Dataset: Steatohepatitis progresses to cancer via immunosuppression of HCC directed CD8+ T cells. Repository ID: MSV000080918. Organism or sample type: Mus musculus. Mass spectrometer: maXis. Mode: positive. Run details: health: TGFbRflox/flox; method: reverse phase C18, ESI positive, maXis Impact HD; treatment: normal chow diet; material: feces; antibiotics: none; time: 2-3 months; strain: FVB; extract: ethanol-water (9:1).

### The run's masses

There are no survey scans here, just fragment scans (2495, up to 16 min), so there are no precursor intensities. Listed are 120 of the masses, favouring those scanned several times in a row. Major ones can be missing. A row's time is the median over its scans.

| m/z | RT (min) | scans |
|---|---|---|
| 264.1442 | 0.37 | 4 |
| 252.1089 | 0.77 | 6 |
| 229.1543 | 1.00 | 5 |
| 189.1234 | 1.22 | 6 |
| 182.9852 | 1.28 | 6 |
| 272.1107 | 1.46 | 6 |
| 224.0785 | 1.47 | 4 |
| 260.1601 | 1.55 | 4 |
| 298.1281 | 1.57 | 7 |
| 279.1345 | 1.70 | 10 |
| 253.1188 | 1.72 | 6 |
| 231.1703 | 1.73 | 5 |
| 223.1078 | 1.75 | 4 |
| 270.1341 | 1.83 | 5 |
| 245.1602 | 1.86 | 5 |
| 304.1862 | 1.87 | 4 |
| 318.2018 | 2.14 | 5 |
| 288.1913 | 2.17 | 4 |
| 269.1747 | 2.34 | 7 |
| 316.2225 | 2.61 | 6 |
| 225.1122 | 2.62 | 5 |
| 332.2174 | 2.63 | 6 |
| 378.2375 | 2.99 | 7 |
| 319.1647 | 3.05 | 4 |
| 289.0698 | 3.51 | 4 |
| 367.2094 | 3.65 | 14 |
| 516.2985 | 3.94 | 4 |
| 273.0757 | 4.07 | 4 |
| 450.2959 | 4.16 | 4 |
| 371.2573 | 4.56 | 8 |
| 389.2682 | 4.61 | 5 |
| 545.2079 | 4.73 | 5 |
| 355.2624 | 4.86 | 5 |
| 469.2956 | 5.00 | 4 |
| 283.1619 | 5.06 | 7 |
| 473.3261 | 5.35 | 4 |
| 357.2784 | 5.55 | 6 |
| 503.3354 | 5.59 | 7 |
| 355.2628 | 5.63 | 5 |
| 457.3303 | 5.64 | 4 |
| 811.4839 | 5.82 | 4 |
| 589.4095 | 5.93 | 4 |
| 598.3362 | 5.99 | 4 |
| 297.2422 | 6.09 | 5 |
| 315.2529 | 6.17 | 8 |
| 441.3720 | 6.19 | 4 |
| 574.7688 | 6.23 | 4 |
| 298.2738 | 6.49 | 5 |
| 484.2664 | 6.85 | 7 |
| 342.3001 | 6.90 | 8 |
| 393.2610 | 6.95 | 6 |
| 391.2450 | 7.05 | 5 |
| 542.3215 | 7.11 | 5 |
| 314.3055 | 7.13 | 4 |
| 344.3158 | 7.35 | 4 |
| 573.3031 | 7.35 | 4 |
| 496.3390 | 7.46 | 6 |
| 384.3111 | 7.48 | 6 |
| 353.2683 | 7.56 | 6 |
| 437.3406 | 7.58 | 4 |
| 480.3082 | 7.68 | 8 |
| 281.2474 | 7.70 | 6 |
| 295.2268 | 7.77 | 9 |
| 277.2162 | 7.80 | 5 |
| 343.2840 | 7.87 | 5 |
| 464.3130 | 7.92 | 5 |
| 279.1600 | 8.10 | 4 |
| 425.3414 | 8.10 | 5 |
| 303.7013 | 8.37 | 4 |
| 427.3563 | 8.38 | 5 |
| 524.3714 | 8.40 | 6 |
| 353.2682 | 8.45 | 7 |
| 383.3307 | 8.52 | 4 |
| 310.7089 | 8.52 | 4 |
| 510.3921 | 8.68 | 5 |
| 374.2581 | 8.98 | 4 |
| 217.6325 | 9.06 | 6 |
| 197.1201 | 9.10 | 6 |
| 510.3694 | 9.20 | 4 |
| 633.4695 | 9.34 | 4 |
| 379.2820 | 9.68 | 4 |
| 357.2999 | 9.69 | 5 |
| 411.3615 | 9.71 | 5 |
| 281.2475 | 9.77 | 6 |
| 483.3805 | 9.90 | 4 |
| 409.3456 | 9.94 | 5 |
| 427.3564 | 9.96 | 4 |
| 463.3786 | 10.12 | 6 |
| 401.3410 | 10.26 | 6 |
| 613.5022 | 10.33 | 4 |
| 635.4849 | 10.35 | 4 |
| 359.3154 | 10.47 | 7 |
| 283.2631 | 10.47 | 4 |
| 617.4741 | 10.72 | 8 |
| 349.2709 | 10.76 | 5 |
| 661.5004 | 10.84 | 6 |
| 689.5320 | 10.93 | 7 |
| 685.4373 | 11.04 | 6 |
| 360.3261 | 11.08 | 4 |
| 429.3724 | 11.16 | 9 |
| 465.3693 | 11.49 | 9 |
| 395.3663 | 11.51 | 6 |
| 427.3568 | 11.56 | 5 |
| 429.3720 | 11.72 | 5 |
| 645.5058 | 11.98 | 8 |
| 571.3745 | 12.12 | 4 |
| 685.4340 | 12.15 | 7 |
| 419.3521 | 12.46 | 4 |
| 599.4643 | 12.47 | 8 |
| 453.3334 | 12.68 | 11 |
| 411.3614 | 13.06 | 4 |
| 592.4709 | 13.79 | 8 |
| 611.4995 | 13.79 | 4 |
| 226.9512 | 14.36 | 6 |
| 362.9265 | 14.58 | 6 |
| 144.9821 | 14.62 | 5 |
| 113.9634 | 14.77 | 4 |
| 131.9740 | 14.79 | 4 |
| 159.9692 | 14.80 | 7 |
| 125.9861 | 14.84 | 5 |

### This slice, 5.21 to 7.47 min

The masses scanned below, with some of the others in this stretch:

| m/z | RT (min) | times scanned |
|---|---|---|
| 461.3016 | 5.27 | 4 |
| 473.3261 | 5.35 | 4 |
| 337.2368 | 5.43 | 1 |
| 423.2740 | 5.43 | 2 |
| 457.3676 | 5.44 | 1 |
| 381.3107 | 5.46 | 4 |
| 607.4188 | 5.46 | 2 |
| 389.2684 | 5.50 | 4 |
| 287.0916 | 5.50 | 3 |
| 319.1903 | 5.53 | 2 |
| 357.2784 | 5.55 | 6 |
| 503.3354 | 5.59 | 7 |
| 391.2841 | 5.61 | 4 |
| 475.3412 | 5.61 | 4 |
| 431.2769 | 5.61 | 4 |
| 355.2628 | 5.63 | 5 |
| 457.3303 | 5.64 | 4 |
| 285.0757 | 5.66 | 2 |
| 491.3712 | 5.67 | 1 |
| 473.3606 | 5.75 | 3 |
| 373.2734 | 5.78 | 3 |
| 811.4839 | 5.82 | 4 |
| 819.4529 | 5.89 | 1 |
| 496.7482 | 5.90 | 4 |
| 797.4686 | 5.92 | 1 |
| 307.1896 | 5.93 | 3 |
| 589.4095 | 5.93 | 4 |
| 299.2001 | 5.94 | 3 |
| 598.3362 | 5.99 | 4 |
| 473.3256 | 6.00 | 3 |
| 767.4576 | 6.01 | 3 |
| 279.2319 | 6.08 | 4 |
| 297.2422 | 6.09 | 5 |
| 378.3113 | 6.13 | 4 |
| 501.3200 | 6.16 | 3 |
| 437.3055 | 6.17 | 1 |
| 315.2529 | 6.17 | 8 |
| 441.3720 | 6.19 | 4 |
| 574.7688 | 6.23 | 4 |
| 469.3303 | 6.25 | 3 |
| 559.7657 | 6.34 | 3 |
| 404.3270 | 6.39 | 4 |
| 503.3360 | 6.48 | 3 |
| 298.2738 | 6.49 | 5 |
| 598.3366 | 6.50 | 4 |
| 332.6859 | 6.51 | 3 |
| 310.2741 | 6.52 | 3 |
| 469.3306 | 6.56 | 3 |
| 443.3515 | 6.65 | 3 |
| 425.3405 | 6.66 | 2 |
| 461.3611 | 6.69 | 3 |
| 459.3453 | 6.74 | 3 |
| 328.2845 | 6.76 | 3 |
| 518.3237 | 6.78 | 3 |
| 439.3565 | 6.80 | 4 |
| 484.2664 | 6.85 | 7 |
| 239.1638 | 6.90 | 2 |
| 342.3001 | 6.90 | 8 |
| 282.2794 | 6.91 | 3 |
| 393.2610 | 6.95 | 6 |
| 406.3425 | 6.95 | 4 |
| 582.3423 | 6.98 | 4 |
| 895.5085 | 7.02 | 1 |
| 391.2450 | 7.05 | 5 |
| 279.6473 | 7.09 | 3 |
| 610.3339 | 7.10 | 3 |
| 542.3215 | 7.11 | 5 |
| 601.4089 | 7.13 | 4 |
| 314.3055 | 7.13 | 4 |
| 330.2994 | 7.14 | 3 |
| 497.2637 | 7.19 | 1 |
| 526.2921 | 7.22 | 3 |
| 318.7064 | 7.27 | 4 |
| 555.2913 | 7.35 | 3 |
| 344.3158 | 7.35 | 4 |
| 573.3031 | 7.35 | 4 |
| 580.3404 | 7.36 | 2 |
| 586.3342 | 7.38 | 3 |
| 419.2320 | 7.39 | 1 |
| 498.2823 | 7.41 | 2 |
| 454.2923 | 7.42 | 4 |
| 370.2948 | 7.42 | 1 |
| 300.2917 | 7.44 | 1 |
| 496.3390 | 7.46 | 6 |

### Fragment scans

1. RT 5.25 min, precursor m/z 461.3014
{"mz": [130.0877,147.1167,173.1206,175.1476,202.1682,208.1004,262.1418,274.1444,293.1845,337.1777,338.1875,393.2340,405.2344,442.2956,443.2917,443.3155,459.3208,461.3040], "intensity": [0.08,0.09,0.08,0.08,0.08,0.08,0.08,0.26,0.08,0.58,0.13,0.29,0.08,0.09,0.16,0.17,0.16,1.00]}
Best ion formula, uncertain: C29H42NaO3+. This ion alone may not settle the call.

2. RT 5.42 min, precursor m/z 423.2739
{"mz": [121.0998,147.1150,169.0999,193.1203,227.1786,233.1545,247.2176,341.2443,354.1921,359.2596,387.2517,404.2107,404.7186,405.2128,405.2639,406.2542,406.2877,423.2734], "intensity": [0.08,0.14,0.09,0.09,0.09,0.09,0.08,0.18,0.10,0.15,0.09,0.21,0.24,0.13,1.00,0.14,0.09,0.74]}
Best ion formula, uncertain: C24H39O6+.

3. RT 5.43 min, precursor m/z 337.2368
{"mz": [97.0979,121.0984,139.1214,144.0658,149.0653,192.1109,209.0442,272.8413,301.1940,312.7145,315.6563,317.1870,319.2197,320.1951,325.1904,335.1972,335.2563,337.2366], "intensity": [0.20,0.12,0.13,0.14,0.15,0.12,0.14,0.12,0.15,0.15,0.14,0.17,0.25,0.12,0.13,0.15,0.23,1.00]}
Best ion formula, uncertain: C20H33O4+. Some main peaks are unassigned, so the spectrum may be mixed.

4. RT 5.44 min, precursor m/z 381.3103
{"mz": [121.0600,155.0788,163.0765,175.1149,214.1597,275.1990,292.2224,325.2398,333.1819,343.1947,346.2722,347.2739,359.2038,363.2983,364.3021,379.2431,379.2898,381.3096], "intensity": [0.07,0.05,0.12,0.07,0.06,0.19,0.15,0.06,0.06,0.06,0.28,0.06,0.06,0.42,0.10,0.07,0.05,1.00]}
Best ion formula, uncertain: C22H41N2O3+.

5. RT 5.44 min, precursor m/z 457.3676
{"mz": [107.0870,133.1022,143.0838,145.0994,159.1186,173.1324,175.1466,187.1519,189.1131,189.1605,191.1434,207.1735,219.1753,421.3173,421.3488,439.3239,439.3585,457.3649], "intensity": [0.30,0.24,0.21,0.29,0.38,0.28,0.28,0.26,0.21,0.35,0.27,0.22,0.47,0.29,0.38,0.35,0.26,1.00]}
Composition C30H49O3+; not identified further.

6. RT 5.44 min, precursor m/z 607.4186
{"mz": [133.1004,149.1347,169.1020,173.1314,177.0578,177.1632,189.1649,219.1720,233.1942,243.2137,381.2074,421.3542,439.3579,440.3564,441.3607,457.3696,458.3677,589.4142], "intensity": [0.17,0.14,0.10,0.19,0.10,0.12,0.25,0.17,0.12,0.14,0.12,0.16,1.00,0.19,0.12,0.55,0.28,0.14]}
Composition C35H59O8+; not identified further. A better scan would help confirm this.

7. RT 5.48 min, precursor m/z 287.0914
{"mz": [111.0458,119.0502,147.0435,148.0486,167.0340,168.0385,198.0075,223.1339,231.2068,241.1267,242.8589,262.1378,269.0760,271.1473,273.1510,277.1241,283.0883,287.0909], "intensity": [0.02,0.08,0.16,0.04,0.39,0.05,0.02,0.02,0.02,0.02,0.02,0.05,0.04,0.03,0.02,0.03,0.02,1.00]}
Ion C16H15O5+, likely [M+H]+ of C16H14O5; structure open.
Fragment ions:
m/z 287.0909 C16H15O5+ (precursor)
m/z 167.0340 C8H7O4+
m/z 147.0435 C9H7O2+
Structure candidates for C16H14O5 [M+H]+, most likely first:
0.15 Sakuranetin, COc1cc(O)c2c(c1)OC(c1ccc(O)cc1)CC2=O
0.06 Helichrysetin, COc1cc(O)cc(O)c1C(=O)C=Cc1ccc(O)cc1
0.04 COc1cc(O)c2c(c1)OC(c1cccc(O)c1)CC2=O (in silico)
0.03 Poriol, Cc1c(O)cc2c(c1O)C(=O)CC(c1ccc(O)cc1)O2
0.72 something else

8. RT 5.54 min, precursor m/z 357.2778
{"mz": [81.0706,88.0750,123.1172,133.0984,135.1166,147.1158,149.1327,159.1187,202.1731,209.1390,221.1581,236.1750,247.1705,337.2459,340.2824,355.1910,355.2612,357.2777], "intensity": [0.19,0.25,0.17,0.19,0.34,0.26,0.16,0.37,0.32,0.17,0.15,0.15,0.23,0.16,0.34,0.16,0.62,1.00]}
Best ion formula, uncertain: C24H37O2+. Some main peaks are unassigned, so the spectrum may be mixed.

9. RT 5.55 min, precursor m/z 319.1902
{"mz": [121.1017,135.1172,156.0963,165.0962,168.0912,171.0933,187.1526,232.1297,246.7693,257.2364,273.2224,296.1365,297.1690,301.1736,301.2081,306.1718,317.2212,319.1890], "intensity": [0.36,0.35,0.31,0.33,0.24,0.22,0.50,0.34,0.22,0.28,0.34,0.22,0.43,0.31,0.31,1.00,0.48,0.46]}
Best ion formula, uncertain: C19H27O4+. Some main peaks are unassigned, so the spectrum may be mixed.

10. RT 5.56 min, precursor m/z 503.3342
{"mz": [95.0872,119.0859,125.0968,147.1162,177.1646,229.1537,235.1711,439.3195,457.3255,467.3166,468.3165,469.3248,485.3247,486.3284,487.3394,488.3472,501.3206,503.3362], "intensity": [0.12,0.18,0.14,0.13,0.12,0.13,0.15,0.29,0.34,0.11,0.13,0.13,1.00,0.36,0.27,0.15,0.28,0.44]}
Best ion formula, uncertain: C28H48NaO6+.

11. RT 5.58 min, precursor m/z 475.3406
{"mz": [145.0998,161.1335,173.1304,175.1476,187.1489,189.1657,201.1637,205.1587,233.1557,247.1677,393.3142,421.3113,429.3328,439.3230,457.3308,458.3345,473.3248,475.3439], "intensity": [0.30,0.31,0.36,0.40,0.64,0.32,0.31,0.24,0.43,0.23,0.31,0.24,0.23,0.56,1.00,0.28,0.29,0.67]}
No formula scored well. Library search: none.

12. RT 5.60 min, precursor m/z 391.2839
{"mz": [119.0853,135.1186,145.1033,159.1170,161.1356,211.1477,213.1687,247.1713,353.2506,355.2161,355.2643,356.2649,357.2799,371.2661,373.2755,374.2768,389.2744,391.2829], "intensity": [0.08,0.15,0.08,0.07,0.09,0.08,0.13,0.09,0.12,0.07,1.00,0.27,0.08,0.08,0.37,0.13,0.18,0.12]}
Composition C24H39O4+; not identified further. A better scan would help confirm this.

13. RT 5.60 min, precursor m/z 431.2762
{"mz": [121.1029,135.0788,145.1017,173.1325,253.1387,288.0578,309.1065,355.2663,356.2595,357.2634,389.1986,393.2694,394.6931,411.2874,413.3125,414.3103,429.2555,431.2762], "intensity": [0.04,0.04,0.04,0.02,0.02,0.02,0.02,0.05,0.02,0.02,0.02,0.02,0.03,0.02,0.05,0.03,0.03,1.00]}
Best ion formula, uncertain: C24H40NaO5+. A better scan would help confirm this.

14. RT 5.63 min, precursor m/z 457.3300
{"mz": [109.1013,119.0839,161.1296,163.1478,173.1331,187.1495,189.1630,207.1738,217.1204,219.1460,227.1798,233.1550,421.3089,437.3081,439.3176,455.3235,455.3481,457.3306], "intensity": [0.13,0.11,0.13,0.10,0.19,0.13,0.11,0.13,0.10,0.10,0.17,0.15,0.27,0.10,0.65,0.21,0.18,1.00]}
Best ion formula, uncertain: C29H45O4+.

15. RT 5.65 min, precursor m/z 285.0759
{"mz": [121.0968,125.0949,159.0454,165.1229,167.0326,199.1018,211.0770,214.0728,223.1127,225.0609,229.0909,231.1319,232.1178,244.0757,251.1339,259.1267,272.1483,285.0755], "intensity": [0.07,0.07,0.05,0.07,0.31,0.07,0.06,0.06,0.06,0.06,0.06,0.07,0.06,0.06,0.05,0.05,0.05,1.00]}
Fragments with one fitting formula: 165.1229 C6H17N2O3+, 121.0968 C4H13N2O2+. No formula scored well. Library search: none.

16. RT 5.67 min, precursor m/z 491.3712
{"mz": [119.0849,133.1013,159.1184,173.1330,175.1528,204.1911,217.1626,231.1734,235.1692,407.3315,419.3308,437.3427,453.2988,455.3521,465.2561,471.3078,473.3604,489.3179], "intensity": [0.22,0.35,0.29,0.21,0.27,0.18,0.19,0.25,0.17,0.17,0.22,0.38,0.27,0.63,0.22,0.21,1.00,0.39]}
Best ion formula, uncertain: C30H51O5+.

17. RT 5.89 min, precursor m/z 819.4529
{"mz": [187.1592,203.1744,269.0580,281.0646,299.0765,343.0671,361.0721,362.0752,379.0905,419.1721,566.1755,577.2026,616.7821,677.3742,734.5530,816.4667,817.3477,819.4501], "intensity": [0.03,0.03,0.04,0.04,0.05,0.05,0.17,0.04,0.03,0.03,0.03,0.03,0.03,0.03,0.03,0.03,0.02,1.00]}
Best ion formula, uncertain: C42H68NaO14+. A better scan would help confirm this.

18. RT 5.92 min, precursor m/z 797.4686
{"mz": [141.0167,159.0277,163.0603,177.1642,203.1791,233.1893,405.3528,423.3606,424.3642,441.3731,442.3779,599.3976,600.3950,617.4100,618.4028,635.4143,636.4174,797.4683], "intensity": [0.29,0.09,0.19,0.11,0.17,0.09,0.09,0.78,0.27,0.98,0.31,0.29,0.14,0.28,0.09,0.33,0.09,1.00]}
Tentatively Soyasaponin III, CC1(C)CC(O)C2(C)CCC3(C)C(=CCC4C5(C)CCC(OC6OC(C(=O)O)C(O)C(O)C6OC6OC(CO)C(O)C(O)C6O)C(C)(CO)C5CCC43C)C2C1 or a related isomer (C42H68O14, [M+H]+).
Fragment ions:
m/z 797.4683 C42H69O14+ (precursor)
m/z 635.4143 C36H59O9+
m/z 617.4100 C29H61O13+
m/z 599.3976 C29H59O12+
m/z 441.3731 C30H49O2+
m/z 423.3606 C30H47O+
m/z 233.1893 C16H25O+
m/z 203.1791 C15H23+
m/z 177.1642 C13H21+
m/z 163.0603 C6H11O5+
m/z 159.0277 C6H7O5+

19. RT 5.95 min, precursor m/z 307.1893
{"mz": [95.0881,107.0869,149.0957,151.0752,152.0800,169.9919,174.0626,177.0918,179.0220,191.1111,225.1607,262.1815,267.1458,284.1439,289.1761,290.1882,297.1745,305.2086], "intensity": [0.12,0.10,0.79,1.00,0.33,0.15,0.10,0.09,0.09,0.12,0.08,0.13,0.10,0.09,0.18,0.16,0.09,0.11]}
Best ion formula, uncertain: C18H27O4+.
Fragment ions:
m/z 151.0752 C9H11O2+
m/z 149.0957 C10H13O+
Structure candidates for C18H26O4 [M+H]+, most likely first:
0.20 5'-Carboxy-gamma-chromanol, Cc1c(O)cc2c(c1C)OC(C)(CCCC(C)C(=O)O)CC2
0.80 something else

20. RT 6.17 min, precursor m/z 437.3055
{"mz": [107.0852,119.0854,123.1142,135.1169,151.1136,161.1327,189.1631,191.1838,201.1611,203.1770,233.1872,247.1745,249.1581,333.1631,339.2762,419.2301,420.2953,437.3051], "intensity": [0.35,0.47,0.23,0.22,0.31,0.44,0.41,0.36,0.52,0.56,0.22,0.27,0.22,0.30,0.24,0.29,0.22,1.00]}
Best ion formula, uncertain: C29H41O3+. Some main peaks are unassigned, so the spectrum may be mixed.

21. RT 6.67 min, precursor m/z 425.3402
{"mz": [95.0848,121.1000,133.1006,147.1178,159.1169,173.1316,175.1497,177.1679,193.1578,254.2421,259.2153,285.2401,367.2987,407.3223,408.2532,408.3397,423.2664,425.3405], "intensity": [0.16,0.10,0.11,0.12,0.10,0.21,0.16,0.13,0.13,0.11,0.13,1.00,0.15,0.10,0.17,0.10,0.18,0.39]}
Best ion formula, uncertain: C29H45O2+. A better scan would help confirm this. Some main peaks are unassigned, so the spectrum may be mixed.

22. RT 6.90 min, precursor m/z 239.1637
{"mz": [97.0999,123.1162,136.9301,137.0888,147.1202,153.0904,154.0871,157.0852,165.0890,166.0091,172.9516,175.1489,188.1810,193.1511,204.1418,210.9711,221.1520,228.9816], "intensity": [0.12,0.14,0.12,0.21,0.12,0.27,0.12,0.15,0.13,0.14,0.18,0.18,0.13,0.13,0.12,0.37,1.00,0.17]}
Composition C14H23O3+; not identified further. Some main peaks are unassigned, so the spectrum may be mixed.

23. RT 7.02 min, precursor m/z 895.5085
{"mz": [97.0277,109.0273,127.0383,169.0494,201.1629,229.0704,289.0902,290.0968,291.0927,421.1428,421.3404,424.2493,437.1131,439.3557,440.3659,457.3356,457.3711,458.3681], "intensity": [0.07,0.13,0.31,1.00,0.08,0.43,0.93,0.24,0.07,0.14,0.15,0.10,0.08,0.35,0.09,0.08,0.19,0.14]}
Ion C47H75O16+, likely [M+H]+ of C47H74O16; structure open.
Fragment ions:
m/z 439.3557 C30H47O2+
m/z 437.1131 C13H25O16+
m/z 421.1428 C28H21O4+
m/z 289.0902 C12H17O8+
m/z 229.0704 C10H13O6+
m/z 201.1629 C15H21+
m/z 169.0494 C8H9O4+
m/z 127.0383 C6H7O3+
m/z 109.0273 C6H5O2+
m/z 97.0277 C5H5O2+

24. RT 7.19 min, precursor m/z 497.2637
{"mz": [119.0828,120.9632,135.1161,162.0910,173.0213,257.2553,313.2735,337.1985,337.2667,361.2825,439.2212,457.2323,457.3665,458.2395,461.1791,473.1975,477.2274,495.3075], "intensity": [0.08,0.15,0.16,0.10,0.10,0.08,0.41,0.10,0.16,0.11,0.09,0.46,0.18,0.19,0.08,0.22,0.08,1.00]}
Fragments with one fitting formula: 135.1161 C10H15+. No formula scored well. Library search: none.

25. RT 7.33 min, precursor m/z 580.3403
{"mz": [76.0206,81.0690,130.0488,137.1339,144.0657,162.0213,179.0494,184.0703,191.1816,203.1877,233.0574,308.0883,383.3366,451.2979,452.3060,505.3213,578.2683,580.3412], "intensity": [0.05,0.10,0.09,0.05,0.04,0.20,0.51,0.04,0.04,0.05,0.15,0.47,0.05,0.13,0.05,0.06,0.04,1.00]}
Tentatively CC(C)=CCCC(C)=CCCC(C)=CCCC(C)=CCSCC(NC(=O)CCC(N)C(=O)O)C(=O)NCC(=O)O or a related isomer (C30H49N3O6S, [M+H]+).
Fragment ions:
m/z 580.3412 C30H50N3O6S+ (precursor)
m/z 505.3213 C29H47NO4S+•
m/z 451.2979 C25H43N2O3S+
m/z 184.0703 C7H10N3O3+
m/z 179.0494 C13H7O+
m/z 162.0213 C5H8NO3S+
m/z 144.0657 C6H10NO3+
m/z 130.0488 C5H8NO3+
m/z 81.0690 C6H9+
m/z 76.0206 C2H6NS+

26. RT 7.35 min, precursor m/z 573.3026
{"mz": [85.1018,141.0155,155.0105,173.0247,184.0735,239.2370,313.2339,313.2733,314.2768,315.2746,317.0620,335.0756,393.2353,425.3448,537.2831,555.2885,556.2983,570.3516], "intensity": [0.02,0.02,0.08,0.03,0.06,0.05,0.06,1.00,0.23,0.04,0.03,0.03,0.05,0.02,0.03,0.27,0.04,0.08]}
Tentatively the lipid LPI 16:0 (C25H49O12P, [M+H]+). A better scan would help confirm this.
Fragment ions:
m/z 313.2733 C19H37O3+
m/z 239.2370 C16H31O+
m/z 155.0105 C3H8O5P+

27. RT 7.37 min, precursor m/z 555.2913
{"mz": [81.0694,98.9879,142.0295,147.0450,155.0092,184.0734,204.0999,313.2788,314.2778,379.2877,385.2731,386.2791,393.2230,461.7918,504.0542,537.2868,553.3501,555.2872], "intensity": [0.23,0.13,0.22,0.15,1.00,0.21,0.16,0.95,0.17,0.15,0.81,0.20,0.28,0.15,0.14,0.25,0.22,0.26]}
Elutes with scan 26, and the two masses fit one molecule, C25H49O12P, as [M+H]+ there and [M+H-H2O]+ here. That would make the ion C25H48O11P+.

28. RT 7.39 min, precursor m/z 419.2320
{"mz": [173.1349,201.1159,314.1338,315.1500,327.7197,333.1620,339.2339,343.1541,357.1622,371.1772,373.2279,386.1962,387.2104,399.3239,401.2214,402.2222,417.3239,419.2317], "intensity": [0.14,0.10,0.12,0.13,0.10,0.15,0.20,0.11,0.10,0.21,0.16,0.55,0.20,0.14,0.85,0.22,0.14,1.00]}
Best ion formula, uncertain: C26H31N2O3+.

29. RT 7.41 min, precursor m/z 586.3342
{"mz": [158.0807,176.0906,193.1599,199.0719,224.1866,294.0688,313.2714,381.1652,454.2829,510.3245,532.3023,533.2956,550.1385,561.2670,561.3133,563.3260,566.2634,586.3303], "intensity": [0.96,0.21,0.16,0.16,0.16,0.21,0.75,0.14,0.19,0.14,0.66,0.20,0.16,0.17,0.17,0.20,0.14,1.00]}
Best ion formula, uncertain: C26H53NO11P+. A better scan would help confirm this.

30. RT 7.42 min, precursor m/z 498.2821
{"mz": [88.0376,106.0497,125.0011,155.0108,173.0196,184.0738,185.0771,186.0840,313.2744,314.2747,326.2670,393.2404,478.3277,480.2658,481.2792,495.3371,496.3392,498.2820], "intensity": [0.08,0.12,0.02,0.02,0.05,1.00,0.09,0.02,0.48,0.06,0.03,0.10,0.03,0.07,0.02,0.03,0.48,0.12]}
Tentatively the lipid LPS 16:0 (C22H44NO9P, [M+H]+). A better scan would help confirm this.
Fragment ions:
m/z 498.2820 C22H45NO9P+ (precursor)
m/z 393.2404 C19H38O6P+
m/z 184.0738 C5H15NO4P+
m/z 173.0196 C3H10O6P+
m/z 106.0497 C3H8NO3+

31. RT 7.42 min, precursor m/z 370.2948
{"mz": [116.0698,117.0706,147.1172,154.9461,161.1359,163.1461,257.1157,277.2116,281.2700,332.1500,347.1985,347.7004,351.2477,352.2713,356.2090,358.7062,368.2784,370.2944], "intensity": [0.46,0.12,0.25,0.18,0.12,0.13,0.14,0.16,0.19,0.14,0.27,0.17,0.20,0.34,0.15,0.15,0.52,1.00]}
Best ion formula, uncertain: C21H40NO4+. Some main peaks are unassigned, so the spectrum may be mixed.

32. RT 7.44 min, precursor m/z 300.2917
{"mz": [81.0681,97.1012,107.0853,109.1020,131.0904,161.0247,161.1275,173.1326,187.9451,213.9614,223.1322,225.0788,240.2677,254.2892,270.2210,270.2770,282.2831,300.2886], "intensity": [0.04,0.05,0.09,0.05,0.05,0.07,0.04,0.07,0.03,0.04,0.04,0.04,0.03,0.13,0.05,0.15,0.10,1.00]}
Fragments with one fitting formula: 97.1012 C7H13+. No formula scored well. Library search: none.

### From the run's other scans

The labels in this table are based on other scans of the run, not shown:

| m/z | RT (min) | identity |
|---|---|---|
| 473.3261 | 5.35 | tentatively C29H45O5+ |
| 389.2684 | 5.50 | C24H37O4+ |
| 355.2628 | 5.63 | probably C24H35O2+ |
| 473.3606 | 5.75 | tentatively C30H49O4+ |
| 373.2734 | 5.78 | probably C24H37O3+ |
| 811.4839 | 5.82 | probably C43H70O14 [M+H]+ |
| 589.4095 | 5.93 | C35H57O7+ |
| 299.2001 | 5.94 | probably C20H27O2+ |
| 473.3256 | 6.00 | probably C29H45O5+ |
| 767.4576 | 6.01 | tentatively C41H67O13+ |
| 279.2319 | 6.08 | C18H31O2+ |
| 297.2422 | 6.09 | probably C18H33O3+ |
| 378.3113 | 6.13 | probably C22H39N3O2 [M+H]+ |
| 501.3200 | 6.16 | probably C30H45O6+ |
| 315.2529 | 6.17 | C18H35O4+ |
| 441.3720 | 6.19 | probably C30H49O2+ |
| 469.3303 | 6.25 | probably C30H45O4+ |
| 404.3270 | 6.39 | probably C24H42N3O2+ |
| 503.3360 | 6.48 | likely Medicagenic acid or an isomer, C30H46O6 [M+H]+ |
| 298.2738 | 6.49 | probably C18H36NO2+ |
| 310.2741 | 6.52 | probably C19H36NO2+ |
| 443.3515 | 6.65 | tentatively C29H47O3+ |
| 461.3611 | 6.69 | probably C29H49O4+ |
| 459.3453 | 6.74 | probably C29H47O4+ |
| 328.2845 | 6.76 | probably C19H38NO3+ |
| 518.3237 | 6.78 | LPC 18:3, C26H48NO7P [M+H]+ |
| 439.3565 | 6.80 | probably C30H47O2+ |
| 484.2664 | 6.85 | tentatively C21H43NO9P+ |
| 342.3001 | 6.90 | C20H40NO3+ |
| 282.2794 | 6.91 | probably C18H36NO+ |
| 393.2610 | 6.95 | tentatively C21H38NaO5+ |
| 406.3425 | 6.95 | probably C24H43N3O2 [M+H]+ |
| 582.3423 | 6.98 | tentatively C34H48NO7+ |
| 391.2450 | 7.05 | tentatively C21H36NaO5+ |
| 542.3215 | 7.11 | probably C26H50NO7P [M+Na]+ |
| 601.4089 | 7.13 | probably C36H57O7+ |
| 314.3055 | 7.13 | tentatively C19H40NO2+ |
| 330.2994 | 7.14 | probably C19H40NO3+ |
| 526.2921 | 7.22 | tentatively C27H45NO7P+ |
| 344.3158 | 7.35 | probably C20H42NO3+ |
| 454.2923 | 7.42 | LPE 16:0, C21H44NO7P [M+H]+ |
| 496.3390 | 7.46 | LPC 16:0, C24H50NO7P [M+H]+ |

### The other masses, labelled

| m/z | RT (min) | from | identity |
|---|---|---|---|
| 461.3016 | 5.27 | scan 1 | tentatively C29H42NaO3+ |
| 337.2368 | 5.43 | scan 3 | tentatively C20H33O4+ (the spectrum may be mixed) |
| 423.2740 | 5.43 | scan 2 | tentatively C24H39O6+ |
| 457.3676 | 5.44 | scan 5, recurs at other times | probably C30H49O3+ (perhaps background, or a peak's tail) |
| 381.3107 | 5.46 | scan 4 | tentatively C22H41N2O3+ |
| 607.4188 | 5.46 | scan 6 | probably C35H59O8+ |
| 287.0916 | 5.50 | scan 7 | probably C16H14O5 [M+H]+ |
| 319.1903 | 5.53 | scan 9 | tentatively C19H27O4+ (the spectrum may be mixed) |
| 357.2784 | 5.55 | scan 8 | tentatively C24H37O2+ (the spectrum may be mixed) |
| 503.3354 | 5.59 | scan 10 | tentatively C28H48NaO6+ |
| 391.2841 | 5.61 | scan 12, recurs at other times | probably C24H39O4+ (perhaps background, or a peak's tail) |
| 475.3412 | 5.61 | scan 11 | unknown |
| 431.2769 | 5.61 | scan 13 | tentatively C24H40NaO5+ |
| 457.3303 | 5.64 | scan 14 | tentatively C29H45O4+ |
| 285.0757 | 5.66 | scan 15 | unknown |
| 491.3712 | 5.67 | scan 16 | tentatively C30H51O5+ |
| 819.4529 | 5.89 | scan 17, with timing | probably [M+Na]+ of the molecule that gives 797.4686 (tentatively Soyasaponin III or an isomer) |
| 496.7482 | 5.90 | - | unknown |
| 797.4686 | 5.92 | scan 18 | tentatively Soyasaponin III or an isomer, C42H68O14 [M+H]+ |
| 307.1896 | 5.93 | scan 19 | tentatively C18H27O4+ |
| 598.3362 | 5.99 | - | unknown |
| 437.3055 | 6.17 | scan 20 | tentatively C29H41O3+ (the spectrum may be mixed) |
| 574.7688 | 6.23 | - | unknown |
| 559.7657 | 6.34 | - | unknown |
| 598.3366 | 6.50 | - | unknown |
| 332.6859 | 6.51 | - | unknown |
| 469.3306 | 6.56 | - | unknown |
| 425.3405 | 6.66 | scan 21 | tentatively C29H45O2+ (the spectrum may be mixed) |
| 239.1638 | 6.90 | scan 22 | probably C14H23O3+ (the spectrum may be mixed) |
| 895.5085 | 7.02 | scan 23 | probably C47H74O16 [M+H]+ |
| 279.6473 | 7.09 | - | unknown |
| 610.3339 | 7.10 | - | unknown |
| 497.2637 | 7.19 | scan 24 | unknown |
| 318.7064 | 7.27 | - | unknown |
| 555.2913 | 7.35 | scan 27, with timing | probably [M+H-H2O]+ of the molecule that gives 573.3031 (tentatively LPI 16:0) |
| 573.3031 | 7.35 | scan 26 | tentatively LPI 16:0, C25H49O12P [M+H]+ |
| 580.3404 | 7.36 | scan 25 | tentatively CC(C)=CCCC(C)=CCCC(C)=CCCC(C)=CCSCC(NC(=O)CCC(N)C(=O)O)C(=O)NCC(=O)O or an isomer, C30H49N3O6S [M+H]+ |
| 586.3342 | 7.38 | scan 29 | tentatively C26H53NO11P+ |
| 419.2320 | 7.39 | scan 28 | tentatively C26H31N2O3+ |
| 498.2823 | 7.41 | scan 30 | tentatively LPS 16:0, C22H44NO9P [M+H]+ |
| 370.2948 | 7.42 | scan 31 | tentatively C21H40NO4+ (the spectrum may be mixed) |
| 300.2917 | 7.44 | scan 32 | unknown |

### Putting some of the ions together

- At 5.92 min, 2 masses probably come from one molecule, tentatively Soyasaponin III or an isomer (C42H68O14): 797.4686 [M+H]+ and 819.4529 [M+Na]+.
- At 7.35 min, 2 masses probably come from one molecule, tentatively LPI 16:0 (C25H49O12P): 573.3031 [M+H]+ and 555.2913 [M+H-H2O]+.